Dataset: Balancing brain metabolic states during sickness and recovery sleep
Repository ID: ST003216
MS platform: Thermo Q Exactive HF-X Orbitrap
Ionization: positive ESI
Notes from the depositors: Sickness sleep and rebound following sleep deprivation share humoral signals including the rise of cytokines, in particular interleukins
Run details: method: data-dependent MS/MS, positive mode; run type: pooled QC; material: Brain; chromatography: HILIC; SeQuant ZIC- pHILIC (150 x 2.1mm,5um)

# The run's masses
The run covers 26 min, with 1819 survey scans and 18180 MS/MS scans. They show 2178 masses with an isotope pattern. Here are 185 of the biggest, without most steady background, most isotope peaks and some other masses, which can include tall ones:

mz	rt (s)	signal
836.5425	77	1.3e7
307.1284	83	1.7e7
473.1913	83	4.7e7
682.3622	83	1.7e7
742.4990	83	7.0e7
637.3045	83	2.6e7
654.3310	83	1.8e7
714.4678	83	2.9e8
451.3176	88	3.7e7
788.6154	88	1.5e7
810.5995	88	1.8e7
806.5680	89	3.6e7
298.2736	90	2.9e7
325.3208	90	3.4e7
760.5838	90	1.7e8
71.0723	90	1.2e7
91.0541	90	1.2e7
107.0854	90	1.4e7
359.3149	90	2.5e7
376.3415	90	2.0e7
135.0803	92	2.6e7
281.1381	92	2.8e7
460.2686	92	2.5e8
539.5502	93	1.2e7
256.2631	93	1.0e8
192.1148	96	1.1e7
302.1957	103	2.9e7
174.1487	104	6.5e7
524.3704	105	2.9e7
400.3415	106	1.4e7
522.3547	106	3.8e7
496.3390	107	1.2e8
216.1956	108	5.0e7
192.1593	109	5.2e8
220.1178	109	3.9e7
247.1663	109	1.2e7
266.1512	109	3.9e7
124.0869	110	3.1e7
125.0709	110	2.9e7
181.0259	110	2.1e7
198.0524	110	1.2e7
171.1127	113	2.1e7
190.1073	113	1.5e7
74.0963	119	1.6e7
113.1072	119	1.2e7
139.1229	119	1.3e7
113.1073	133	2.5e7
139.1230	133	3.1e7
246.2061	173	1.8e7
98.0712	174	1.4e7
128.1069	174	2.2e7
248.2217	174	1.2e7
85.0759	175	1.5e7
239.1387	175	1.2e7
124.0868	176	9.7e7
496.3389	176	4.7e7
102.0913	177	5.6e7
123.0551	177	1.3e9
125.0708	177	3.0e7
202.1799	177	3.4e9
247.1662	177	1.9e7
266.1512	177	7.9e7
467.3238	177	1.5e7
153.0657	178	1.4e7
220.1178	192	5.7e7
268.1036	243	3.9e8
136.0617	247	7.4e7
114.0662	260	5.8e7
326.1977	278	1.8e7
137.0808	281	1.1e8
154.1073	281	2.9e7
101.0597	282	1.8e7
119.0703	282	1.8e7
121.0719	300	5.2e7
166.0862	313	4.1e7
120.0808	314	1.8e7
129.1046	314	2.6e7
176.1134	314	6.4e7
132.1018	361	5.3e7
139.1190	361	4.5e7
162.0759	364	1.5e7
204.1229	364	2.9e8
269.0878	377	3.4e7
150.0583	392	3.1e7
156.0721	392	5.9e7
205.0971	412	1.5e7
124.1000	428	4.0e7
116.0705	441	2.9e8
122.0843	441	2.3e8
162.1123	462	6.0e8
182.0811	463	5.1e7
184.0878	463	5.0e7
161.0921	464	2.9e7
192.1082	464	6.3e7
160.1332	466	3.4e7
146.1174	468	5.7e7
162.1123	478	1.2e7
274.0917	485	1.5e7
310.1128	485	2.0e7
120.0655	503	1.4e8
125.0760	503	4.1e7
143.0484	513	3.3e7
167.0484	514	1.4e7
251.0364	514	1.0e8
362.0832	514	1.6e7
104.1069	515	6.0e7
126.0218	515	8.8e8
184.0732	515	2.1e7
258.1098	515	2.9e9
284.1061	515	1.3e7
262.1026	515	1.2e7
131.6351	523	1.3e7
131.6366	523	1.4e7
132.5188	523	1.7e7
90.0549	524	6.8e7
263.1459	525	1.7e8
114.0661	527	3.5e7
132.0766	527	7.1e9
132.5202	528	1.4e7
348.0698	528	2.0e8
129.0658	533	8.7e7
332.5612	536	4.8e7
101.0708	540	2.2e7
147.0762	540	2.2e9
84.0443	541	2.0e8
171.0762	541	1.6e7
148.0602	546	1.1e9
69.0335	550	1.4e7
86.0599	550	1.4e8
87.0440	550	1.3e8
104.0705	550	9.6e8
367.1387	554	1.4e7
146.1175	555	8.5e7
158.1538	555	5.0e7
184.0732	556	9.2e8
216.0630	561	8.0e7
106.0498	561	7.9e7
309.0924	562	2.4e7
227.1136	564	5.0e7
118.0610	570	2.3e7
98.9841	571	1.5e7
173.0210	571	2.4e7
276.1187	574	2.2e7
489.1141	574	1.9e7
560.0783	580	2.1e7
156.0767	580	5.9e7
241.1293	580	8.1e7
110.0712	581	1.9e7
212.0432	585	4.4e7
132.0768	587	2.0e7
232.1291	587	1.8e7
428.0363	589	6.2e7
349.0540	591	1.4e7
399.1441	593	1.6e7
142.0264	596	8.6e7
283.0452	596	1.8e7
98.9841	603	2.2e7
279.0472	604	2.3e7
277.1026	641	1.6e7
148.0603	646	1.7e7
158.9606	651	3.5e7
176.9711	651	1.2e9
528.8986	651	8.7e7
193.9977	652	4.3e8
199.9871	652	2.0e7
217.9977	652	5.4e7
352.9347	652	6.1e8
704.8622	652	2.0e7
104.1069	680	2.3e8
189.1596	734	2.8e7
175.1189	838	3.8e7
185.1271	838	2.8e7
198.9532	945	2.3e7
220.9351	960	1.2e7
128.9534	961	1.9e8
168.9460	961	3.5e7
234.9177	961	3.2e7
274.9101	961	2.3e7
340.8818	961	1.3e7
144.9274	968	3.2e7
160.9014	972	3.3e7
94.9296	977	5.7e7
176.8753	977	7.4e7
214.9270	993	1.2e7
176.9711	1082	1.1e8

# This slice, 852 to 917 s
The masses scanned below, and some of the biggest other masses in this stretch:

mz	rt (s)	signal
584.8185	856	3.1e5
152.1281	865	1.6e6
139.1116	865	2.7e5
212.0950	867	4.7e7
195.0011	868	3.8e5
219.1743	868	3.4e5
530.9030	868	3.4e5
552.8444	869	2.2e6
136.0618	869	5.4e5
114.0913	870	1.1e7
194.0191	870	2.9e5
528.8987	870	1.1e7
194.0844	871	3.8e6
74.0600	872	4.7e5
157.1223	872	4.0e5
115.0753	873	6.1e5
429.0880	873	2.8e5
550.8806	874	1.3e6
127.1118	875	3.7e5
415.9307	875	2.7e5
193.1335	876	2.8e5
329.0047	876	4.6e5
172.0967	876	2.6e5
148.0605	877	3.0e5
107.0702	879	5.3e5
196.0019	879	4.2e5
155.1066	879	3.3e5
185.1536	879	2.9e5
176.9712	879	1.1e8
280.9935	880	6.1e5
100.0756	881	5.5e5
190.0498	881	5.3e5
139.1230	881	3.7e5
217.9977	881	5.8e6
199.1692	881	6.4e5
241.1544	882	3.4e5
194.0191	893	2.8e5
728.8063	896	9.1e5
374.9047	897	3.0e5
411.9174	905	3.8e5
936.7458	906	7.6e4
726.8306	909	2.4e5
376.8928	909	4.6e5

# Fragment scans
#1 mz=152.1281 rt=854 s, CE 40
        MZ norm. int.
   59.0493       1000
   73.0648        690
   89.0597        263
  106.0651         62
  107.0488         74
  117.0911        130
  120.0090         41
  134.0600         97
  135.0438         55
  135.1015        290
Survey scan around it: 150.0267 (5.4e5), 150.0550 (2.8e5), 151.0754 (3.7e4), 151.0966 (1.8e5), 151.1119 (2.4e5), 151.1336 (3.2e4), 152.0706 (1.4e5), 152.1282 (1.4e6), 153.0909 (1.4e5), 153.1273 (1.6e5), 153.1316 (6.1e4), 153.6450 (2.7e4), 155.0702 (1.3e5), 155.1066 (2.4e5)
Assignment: Tentatively 2-(2-Ethoxyethoxy)ethanol, CCOCCOCCO (C6H14O3, [M+NH4]+). (p = 0.67).
Possible structures for C6H14O3 [M+NH4]+ (probability): 2-(2-Ethoxyethoxy)ethanol, CCOCCOCCO 0.67 | other 0.33
Peak formulas, by exact mass: 59.0493: C3H7O+ | 73.0648: C4H9O+ | 89.0597: C4H9O2+ | 117.0911: C6H13O2+ loss of H2O + NH3 | 135.1015: C6H15O3+ loss of NH3

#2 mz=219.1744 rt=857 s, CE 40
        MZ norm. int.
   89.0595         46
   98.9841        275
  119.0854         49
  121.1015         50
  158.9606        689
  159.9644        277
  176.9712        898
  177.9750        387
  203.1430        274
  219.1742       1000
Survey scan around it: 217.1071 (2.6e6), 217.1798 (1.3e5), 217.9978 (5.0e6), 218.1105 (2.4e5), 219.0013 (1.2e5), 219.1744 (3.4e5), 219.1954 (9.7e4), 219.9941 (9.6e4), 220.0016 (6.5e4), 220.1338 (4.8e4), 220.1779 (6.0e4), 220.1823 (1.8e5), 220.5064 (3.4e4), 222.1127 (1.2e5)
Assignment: Ion formula probably C15H23O+. Some main peaks are unassigned, so the spectrum may be mixed.

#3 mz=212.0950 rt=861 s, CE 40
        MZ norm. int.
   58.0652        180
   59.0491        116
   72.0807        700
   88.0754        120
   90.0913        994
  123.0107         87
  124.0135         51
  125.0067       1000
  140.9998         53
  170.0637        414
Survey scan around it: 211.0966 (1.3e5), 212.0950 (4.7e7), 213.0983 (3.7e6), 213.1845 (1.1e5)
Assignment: Ion C7H18NO4S+, likely [M+H]+ of C7H17NO4S; structure open. (p = 0.74). Likely class: Organic sulfonic acids and derivatives.
Possible structures for C7H17NO4S [M+H]+ (probability): C[N+](C)(CCO)CCCS(=O)(=O)[O-] 0.34 | CCN(CCO)CCCS(=O)(=O)O (in silico) 0.04 | other 0.62
Peak formulas, by exact mass: 58.0652: C3H8N+ loss of C4H10O4S | 59.0491: C3H7O+ loss of C4H11NO3S | 72.0807: C4H10N+ loss of C3H8O4S | 88.0754: C4H10NO+ loss of C3H8O3S | 90.0913: C4H12NO+ loss of C3H6O3S | 123.0107: C3H7O3S+ loss of C4H11NO

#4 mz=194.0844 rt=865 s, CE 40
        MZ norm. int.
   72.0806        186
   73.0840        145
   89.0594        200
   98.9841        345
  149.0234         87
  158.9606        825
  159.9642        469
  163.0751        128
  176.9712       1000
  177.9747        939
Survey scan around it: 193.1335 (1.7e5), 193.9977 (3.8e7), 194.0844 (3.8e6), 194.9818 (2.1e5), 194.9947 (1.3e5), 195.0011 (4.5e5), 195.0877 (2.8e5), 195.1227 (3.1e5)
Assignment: The ion is C7H16NO3S+. This ion alone may not settle the call. Some main peaks are unassigned, so the spectrum may be mixed. The spectrum may be mixed.

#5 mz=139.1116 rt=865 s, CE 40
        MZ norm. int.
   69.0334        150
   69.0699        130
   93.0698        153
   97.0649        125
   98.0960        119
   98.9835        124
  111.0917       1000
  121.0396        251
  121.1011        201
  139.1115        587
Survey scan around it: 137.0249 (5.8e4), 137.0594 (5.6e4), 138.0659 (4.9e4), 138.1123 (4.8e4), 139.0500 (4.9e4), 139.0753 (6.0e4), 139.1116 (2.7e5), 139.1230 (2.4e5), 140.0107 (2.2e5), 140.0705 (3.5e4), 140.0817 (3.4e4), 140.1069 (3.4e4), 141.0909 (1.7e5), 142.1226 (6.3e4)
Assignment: The ion is C9H15O+. The spectrum may be mixed.

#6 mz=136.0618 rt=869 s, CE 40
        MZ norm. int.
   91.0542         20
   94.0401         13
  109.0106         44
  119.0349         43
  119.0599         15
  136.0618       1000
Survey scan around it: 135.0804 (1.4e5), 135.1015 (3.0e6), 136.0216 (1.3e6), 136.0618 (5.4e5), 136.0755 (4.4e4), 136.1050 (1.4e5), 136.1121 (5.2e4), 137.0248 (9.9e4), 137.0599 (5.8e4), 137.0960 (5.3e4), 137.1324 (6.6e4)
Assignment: The ion is C5H6N5+. The spectrum may be mixed.

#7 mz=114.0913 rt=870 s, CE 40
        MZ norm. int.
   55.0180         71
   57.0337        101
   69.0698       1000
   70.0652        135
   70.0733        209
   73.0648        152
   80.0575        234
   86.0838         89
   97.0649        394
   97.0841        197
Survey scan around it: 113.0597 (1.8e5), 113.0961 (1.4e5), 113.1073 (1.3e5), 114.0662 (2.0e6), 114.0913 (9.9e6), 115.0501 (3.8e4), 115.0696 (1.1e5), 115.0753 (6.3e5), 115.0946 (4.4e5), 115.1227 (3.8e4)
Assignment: Ion C6H12NO+, likely [M+H]+ of C6H11NO; structure open. (p = 0.86).
Peak formulas, by exact mass: 55.0180: C3H3O+ loss of C3H9N | 57.0337: C3H5O+ loss of C3H7N | 69.0698: C5H9+ loss of CH3NO | 70.0652: C4H8N+ loss of C2H4O | 73.0648: C4H9O+ loss of C2H3N | 97.0649: C6H9O+ loss of NH3

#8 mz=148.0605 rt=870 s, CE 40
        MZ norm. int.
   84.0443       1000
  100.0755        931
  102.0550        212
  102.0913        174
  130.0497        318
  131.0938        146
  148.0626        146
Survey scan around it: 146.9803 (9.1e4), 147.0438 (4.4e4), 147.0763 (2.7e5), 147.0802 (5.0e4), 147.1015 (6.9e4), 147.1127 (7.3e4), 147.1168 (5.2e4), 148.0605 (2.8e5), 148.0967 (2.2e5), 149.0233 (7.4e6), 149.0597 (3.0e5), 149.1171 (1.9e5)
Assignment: Likely glutamic acid, NC(CCC(=O)O)C(=O)O or a close isomer (C5H9NO4, [M+H]+). (p = 0.72). Likely class: Carboxylic acids and derivatives.
Possible structures for C5H9NO4 [M+H]+ (probability): glutamic acid, NC(CCC(=O)O)C(=O)O 0.44 | other 0.56
Peak formulas, by exact mass: 84.0443: C4H6NO+ loss of CH2O2 + H2O | 102.0550: C4H8NO2+ loss of CH2O2 | 130.0497: C5H8NO3+ loss of H2O

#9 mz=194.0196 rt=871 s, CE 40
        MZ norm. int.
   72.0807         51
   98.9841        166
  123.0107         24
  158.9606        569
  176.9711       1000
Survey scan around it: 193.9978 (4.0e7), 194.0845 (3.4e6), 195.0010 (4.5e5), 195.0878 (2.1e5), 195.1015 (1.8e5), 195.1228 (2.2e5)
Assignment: Likely inorganic or metal-containing ion. (p = 0.80) The spectrum may be mixed.

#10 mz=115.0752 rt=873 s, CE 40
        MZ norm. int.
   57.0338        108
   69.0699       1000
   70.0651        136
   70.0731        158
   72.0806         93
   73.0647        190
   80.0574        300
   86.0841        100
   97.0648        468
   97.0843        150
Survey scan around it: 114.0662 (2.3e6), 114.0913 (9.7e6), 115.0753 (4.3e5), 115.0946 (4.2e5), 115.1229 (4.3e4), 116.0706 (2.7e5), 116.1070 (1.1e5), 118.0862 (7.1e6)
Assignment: Losses from the precursor: H2O to 97.0648, CH2O2 to 69.0699. Small ions: 97.0648 C6H9O+, 73.0647 C4H9O+, 70.0651 C4H8N+, 69.0699 C5H9+, 57.0338 C3H5O+. No confident formula. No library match. The spectrum may be mixed.

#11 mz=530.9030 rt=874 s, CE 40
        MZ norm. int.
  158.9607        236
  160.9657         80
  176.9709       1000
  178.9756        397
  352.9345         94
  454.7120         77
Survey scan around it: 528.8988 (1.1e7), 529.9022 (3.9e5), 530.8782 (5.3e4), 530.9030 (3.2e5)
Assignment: Likely inorganic or metal-containing ion. (p = 0.80)

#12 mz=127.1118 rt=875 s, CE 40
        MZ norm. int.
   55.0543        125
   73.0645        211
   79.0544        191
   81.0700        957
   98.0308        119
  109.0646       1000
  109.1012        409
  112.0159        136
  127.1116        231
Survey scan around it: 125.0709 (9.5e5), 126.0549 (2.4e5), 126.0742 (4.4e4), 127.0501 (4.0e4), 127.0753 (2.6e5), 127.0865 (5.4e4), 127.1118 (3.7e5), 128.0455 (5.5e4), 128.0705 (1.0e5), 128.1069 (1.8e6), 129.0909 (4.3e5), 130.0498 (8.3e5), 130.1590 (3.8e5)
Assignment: Ion C8H15O+, likely [M+H]+ of C8H14O; structure open. (p = 0.90).
Peak formulas, by exact mass: 55.0543: C4H7+ loss of C4H8O | 73.0645: C4H9O+ loss of C4H6 | 79.0544: C6H7+ | 81.0700: C6H9+ loss of C2H6O | 109.1012: C8H13+ loss of H2O | 127.1116: C8H15O+ (precursor)

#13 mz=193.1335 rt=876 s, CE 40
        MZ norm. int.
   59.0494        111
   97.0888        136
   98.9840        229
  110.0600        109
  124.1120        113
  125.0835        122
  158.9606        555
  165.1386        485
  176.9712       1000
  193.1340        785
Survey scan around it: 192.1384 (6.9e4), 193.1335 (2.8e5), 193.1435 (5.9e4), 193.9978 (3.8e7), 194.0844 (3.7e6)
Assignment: Losses from the precursor: CO to 165.1386. Small ions: 165.1386 C10H17N2+, 124.1120 C8H14N+, 110.0600 C6H8NO+, 59.0494 C3H7O+. No confident formula. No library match.

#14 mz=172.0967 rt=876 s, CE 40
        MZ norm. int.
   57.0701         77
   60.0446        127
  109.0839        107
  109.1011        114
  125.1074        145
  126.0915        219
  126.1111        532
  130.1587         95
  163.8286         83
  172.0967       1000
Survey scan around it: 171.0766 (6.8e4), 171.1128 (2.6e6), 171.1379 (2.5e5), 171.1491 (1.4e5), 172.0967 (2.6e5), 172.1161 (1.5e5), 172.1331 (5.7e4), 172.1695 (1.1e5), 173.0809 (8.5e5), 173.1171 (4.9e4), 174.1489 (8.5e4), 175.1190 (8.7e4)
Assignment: The ion is C8H14NO3+. The spectrum may be mixed.

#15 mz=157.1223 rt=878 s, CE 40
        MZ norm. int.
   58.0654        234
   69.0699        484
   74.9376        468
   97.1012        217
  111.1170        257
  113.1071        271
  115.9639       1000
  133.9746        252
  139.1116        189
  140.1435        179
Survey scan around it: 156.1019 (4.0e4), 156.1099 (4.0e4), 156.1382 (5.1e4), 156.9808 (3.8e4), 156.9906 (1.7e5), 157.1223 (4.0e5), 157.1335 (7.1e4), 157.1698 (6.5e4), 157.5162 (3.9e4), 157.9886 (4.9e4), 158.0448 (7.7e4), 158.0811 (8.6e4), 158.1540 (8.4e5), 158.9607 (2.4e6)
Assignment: Ion C9H17O2+, likely [M+H]+ of C9H16O2; structure open. Some main peaks are unassigned, so the spectrum may be mixed.

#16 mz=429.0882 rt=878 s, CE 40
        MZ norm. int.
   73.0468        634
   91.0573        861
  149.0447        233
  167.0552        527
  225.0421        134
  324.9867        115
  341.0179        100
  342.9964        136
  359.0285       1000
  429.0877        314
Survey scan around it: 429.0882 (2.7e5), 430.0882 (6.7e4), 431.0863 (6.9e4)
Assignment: Likely siloxane background ion. (p = 0.95)

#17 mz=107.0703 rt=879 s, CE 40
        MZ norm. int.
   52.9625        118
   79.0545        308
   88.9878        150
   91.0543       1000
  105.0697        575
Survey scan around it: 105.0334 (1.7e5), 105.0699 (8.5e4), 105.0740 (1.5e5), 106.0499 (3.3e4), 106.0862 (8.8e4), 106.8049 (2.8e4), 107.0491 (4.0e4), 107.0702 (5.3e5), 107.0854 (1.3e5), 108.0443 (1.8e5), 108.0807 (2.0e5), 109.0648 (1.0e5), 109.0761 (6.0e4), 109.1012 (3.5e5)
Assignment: Ion formula probably C4H11O3+. A better scan would help confirm this. Some main peaks are unassigned, so the spectrum may be mixed.

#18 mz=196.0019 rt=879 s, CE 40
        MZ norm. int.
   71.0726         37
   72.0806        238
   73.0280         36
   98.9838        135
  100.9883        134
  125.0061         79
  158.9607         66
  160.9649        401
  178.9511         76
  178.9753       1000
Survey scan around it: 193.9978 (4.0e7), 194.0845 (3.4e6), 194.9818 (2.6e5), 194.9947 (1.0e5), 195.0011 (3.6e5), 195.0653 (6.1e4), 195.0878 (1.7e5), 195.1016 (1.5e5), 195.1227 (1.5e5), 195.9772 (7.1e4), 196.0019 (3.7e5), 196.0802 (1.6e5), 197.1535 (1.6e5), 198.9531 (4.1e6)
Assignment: Likely inorganic or metal-containing ion. (p = 0.80)

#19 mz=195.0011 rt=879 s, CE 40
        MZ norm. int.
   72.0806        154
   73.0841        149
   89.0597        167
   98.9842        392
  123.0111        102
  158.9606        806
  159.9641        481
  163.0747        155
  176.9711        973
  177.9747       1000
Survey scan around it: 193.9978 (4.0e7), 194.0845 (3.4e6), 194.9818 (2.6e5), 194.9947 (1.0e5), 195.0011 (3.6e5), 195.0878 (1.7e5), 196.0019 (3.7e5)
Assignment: The ion is CH10NO6P2+. The selected precursor is its M+1 isotope peak. The spectrum may be mixed.

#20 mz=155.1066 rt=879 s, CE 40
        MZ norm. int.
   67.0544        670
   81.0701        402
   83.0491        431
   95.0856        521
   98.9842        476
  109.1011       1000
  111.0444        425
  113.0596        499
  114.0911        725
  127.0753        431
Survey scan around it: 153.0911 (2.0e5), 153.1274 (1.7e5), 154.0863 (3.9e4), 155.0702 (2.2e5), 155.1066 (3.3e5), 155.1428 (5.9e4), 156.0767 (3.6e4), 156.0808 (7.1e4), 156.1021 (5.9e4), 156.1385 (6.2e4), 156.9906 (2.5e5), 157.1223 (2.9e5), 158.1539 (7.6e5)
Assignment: Ion C9H15O2+, likely [M+H]+ of C9H14O2; structure open. (p = 0.86).
Peak formulas, by exact mass: 67.0544: C5H7+ loss of C4H8O2 | 81.0701: C6H9+ loss of C3H6O2 | 83.0491: C5H7O+ loss of C4H8O | 95.0856: C7H11+ loss of C2H4O2 | 109.1011: C8H13+ loss of CH2O2 | 111.0444: C6H7O2+ loss of C3H8 | 113.0596: C6H9O2+ loss of C3H6 | 127.0753: C7H11O2+ loss of C2H4

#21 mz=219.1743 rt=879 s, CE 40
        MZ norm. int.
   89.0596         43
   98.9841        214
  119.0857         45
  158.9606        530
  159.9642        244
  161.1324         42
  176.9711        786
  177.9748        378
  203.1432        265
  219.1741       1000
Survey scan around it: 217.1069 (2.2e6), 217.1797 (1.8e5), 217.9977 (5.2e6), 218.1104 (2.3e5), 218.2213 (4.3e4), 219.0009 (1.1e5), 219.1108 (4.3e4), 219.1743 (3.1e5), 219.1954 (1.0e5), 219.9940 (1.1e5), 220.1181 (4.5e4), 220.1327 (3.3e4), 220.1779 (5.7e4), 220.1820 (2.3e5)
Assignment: Ion formula probably C15H23O+. Some main peaks are unassigned, so the spectrum may be mixed.

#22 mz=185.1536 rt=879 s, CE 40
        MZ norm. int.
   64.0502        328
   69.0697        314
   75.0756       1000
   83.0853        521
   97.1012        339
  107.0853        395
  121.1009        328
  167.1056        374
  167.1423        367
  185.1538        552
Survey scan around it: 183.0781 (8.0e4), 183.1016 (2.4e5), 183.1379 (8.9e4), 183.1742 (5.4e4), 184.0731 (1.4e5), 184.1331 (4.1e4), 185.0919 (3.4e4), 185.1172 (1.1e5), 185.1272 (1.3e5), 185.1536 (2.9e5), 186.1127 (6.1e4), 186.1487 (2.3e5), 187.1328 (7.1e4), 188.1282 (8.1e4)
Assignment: The ion is C11H21O2+. (p = 1.00). Likely class: Fatty Acyls.
Peak formulas, by exact mass: 69.0697: C5H9+ loss of C6H12O2 | 83.0853: C6H11+ loss of C5H10O2 | 97.1012: C7H13+ loss of C4H8O2 | 107.0853: C8H11+ | 121.1009: C9H13+ | 167.1423: C11H19O+ loss of H2O | 185.1538: C11H21O2+ (precursor)

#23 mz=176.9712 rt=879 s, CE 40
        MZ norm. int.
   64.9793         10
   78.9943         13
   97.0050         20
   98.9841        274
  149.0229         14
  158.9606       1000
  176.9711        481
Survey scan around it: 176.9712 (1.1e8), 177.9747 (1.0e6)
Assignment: Tentatively Medronic acid, O=P(O)(O)CP(=O)(O)O (CH6O6P2, [M+H]+). (p = 0.51). Likely class: Organic phosphonic acids and derivatives.
Possible structures for CH6O6P2 [M+H]+ (probability): Medronic acid, O=P(O)(O)CP(=O)(O)O 0.51 | other 0.49
Peak formulas, by exact mass: 158.9606: CH5O5P2+ loss of H2O | 176.9711: CH7O6P2+ (precursor)

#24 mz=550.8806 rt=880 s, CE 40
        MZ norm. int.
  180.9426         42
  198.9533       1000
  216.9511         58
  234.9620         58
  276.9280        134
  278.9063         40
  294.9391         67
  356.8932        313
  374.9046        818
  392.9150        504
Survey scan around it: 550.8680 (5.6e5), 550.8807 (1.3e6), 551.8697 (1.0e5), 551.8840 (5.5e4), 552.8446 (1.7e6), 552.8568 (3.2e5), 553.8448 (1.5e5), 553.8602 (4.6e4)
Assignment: Likely inorganic or metal-containing ion. (p = 0.80)

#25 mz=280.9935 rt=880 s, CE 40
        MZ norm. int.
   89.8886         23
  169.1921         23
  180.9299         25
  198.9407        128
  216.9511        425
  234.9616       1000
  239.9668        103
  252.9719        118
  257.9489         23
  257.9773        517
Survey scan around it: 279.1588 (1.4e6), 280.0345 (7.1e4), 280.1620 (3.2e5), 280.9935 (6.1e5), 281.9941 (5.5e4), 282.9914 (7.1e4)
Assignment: Likely inorganic or metal-containing ion. (p = 0.80)

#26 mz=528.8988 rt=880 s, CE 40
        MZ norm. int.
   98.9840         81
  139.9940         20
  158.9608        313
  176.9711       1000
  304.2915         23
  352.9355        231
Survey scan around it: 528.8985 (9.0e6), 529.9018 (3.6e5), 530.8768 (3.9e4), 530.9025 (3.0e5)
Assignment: Likely inorganic or metal-containing ion. (p = 0.80)

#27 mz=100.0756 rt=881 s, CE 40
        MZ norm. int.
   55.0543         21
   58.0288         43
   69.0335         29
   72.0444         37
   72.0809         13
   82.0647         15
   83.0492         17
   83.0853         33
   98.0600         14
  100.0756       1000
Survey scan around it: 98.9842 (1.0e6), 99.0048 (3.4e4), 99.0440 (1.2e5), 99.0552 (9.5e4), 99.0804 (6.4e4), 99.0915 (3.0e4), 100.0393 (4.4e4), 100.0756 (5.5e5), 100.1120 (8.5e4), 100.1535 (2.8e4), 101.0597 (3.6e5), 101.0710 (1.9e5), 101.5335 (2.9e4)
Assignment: Ion C5H10NO+, likely [M+H]+ of C5H9NO; structure open. (p = 0.85).
Possible structures for C5H9NO [M+H]+ (probability): Butyl isocyanate, CCCCN=C=O 0.08 | 4-ethylazetidin-2-one, CCC1CC(=O)N1 0.07 | other 0.85
Peak formulas, by exact mass: 55.0543: C4H7+ loss of CH3NO | 58.0288: C2H4NO+ loss of C3H6 | 69.0335: C4H5O+ loss of CH5N | 72.0444: C3H6NO+ loss of C2H4 | 72.0809: C4H10N+ loss of CO | 82.0647: C5H8N+ loss of H2O | 83.0492: C5H7O+ loss of NH3 | 100.0756: C5H10NO+ (precursor)

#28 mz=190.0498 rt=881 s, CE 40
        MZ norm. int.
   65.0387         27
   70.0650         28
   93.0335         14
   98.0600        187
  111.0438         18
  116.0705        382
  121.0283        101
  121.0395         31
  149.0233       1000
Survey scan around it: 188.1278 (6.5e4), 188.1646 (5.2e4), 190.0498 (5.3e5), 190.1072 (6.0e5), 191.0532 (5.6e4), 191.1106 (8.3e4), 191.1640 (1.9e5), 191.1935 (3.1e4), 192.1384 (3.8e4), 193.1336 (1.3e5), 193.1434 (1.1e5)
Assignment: Ion formula probably C10H8NO3+. (p = 0.86) The spectrum may be mixed.
Peak formulas, by exact mass: 121.0283: C7H5O2+ loss of C3H3NO | 149.0233: C8H5O3+ loss of C2H3N

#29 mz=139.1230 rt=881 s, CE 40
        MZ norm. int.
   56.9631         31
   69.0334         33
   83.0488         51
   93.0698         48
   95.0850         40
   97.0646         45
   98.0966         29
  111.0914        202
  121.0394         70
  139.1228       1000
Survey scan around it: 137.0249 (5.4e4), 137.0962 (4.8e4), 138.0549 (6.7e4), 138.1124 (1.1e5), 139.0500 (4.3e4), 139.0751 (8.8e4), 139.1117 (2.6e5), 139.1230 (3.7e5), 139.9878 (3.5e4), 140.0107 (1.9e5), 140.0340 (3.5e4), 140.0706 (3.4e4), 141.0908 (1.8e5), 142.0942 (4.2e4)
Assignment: Ion formula probably C8H15N2+. (p = 0.88) The spectrum may be mixed.
Peak formulas, by exact mass: 93.0698: C7H9+ loss of CH6N2 | 95.0850: C7H11+ loss of CH4N2 | 98.0966: C6H12N+ loss of C2H3N | 111.0914: C6H11N2+ loss of C2H4 | 139.1228: C8H15N2+ (precursor)

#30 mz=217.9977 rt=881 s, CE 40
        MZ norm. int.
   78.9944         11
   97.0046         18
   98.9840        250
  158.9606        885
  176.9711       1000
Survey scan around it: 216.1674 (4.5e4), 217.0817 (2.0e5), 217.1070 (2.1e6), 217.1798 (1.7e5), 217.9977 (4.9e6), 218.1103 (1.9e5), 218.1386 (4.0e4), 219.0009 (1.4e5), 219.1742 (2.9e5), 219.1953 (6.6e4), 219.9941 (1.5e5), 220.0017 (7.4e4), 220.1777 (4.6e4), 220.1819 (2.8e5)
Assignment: Ion formula probably C3H10NO6P2+. (p = 0.68). Likely class: Organic phosphonic acids and derivatives.
Peak formulas, by exact mass: 158.9606: CH5O5P2+ loss of C2H5NO | 176.9711: CH7O6P2+ loss of C2H3N

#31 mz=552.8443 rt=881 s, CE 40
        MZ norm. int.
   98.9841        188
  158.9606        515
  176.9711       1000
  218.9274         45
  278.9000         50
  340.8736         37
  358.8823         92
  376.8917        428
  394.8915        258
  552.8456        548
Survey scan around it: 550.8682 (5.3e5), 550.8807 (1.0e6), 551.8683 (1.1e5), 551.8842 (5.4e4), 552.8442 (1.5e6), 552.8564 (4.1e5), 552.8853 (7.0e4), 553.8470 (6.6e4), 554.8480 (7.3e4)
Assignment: Likely inorganic or metal-containing ion. (p = 0.80)

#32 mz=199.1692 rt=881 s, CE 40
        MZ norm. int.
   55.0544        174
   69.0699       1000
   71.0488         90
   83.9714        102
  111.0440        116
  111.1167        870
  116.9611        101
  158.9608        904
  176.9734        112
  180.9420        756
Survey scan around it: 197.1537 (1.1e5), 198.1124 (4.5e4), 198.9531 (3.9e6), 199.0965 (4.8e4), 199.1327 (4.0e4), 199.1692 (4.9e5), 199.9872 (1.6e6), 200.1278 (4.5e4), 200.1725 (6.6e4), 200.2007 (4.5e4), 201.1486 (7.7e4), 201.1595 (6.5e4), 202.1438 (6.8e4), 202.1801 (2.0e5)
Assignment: The ion is C12H23O2+. The spectrum may be mixed.

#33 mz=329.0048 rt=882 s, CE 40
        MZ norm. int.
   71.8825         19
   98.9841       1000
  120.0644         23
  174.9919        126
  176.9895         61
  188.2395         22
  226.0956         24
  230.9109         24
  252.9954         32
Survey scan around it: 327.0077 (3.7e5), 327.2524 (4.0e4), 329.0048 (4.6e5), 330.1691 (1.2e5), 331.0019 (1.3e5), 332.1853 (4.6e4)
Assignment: Ion formula probably C9H19Cl3O4P+. (p = 0.86) Likely class: Organic phosphoric acids and derivatives. The selected precursor is its M+2 isotope peak.

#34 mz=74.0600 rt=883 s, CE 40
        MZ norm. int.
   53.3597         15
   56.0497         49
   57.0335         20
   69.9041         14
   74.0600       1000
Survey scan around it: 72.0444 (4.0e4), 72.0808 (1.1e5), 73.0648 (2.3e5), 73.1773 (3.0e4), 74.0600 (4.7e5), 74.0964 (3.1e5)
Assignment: Ion C3H8NO+, likely [M+H]+ of C3H7NO; structure open. A better scan would help confirm this. (p = 0.85).
Possible structures for C3H7NO [M+H]+ (probability): Aminoacetone, CC(=O)CN 0.46 | other 0.54
Peak formulas, by exact mass: 56.0497: C3H6N+ loss of H2O | 57.0335: C3H5O+ loss of NH3 | 74.0600: C3H8NO+ (precursor)

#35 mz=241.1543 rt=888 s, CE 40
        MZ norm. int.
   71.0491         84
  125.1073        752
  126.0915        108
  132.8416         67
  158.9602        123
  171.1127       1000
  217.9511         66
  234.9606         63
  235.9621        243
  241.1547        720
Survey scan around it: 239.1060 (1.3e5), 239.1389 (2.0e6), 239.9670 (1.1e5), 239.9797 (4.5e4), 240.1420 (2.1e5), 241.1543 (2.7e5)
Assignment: Ion formula probably C12H21N2O3+. (p = 0.64).
Peak formulas, by exact mass: 71.0491: C4H7O+ loss of C8H14N2O2 | 125.1073: C7H13N2+ loss of C5H8O3 | 126.0915: C7H12NO+ loss of C5H9NO2 | 171.1127: C8H15N2O2+ loss of C4H6O | 241.1547: C12H21N2O3+ (precursor)

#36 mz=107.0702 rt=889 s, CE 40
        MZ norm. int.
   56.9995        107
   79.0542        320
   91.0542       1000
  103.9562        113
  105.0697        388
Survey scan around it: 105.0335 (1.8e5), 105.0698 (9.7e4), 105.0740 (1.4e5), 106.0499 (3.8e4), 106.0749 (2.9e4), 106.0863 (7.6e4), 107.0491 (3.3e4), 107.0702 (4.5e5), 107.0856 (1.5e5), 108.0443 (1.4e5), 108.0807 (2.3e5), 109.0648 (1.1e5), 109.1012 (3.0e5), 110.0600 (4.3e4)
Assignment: The ion is C4H11O3+. A better scan would help confirm this. Some main peaks are unassigned, so the spectrum may be mixed.

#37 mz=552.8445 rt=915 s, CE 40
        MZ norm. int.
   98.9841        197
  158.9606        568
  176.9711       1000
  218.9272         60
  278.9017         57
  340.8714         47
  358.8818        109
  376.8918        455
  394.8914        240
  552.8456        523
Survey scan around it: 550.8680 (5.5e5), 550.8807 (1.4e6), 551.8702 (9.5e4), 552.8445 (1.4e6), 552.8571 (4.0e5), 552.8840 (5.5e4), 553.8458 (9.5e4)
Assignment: Likely inorganic or metal-containing ion. (p = 0.80)

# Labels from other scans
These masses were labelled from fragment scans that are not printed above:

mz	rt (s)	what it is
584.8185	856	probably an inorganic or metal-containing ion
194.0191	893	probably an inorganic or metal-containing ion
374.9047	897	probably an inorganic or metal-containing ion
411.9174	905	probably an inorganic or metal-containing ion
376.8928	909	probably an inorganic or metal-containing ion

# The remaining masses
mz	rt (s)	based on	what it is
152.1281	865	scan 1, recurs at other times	tentatively 2-(2-Ethoxyethoxy)ethanol, C6H14O3 [M+NH4]+, usually a lab contaminant (perhaps background, or a peak's tail)
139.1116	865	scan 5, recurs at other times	probably C9H15O+ (the spectrum may be mixed) (perhaps background, or a peak's tail)
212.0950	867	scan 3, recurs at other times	probably C7H17NO4S [M+H]+ (perhaps background, or a peak's tail)
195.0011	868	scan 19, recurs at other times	perhaps an isotope peak of CH10NO6P2+ (perhaps background, or a peak's tail)
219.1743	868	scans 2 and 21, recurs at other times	tentatively C15H23O+ (the spectrum may be mixed) (perhaps background, or a peak's tail)
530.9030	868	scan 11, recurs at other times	probably an inorganic or metal-containing ion (perhaps background, or a peak's tail)
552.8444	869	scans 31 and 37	probably an inorganic or metal-containing ion
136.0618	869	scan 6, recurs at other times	probably C5H6N5+ (the spectrum may be mixed) (perhaps background, or a peak's tail)
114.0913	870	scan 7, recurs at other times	probably C6H11NO [M+H]+ (perhaps background, or a peak's tail)
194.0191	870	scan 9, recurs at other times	probably an inorganic or metal-containing ion (perhaps background, or a peak's tail)
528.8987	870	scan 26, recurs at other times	probably an inorganic or metal-containing ion (perhaps background, or a peak's tail)
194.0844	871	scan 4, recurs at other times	probably C7H16NO3S+ (the spectrum may be mixed) (perhaps background, or a peak's tail)
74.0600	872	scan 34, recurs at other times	probably C3H7NO [M+H]+ (perhaps background, or a peak's tail)
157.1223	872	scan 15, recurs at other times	probably C9H16O2 [M+H]+ (the spectrum may be mixed) (perhaps background, or a peak's tail)
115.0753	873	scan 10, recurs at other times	unknown (perhaps background, or a peak's tail)
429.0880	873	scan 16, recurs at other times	probably a siloxane background ion (perhaps background, or a peak's tail)
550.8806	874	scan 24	probably an inorganic or metal-containing ion
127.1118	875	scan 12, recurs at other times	probably C8H14O [M+H]+ (perhaps background, or a peak's tail)
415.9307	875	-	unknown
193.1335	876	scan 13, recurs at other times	unknown (perhaps background, or a peak's tail)
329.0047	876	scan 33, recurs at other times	perhaps an isotope peak of C9H19Cl3O4P+ (perhaps background, or a peak's tail)
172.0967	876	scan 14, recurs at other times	probably C8H14NO3+ (the spectrum may be mixed) (perhaps background, or a peak's tail)
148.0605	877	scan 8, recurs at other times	likely glutamic acid or an isomer, C5H9NO4 [M+H]+ (perhaps background, or a peak's tail)
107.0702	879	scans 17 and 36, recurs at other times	tentatively C4H11O3+ (the spectrum may be mixed) (perhaps background, or a peak's tail)
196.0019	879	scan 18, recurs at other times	probably an inorganic or metal-containing ion (perhaps background, or a peak's tail)
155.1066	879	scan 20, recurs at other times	probably C9H14O2 [M+H]+ (perhaps background, or a peak's tail)
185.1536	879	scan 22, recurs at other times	C11H21O2+ (perhaps background, or a peak's tail)
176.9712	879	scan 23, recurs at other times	tentatively Medronic acid, CH6O6P2 [M+H]+ (perhaps background, or a peak's tail)
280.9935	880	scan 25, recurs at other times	probably an inorganic or metal-containing ion (perhaps background, or a peak's tail)
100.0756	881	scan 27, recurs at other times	probably C5H9NO [M+H]+ (perhaps background, or a peak's tail)
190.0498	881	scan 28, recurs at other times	tentatively C10H8NO3+ (the spectrum may be mixed) (perhaps background, or a peak's tail)
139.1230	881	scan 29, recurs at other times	tentatively C8H15N2+ (the spectrum may be mixed) (perhaps background, or a peak's tail)
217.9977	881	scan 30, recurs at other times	tentatively C3H10NO6P2+ (perhaps background, or a peak's tail)
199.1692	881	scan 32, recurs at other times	probably C12H23O2+ (the spectrum may be mixed) (perhaps background, or a peak's tail)
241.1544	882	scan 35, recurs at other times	tentatively C12H21N2O3+ (perhaps background, or a peak's tail)
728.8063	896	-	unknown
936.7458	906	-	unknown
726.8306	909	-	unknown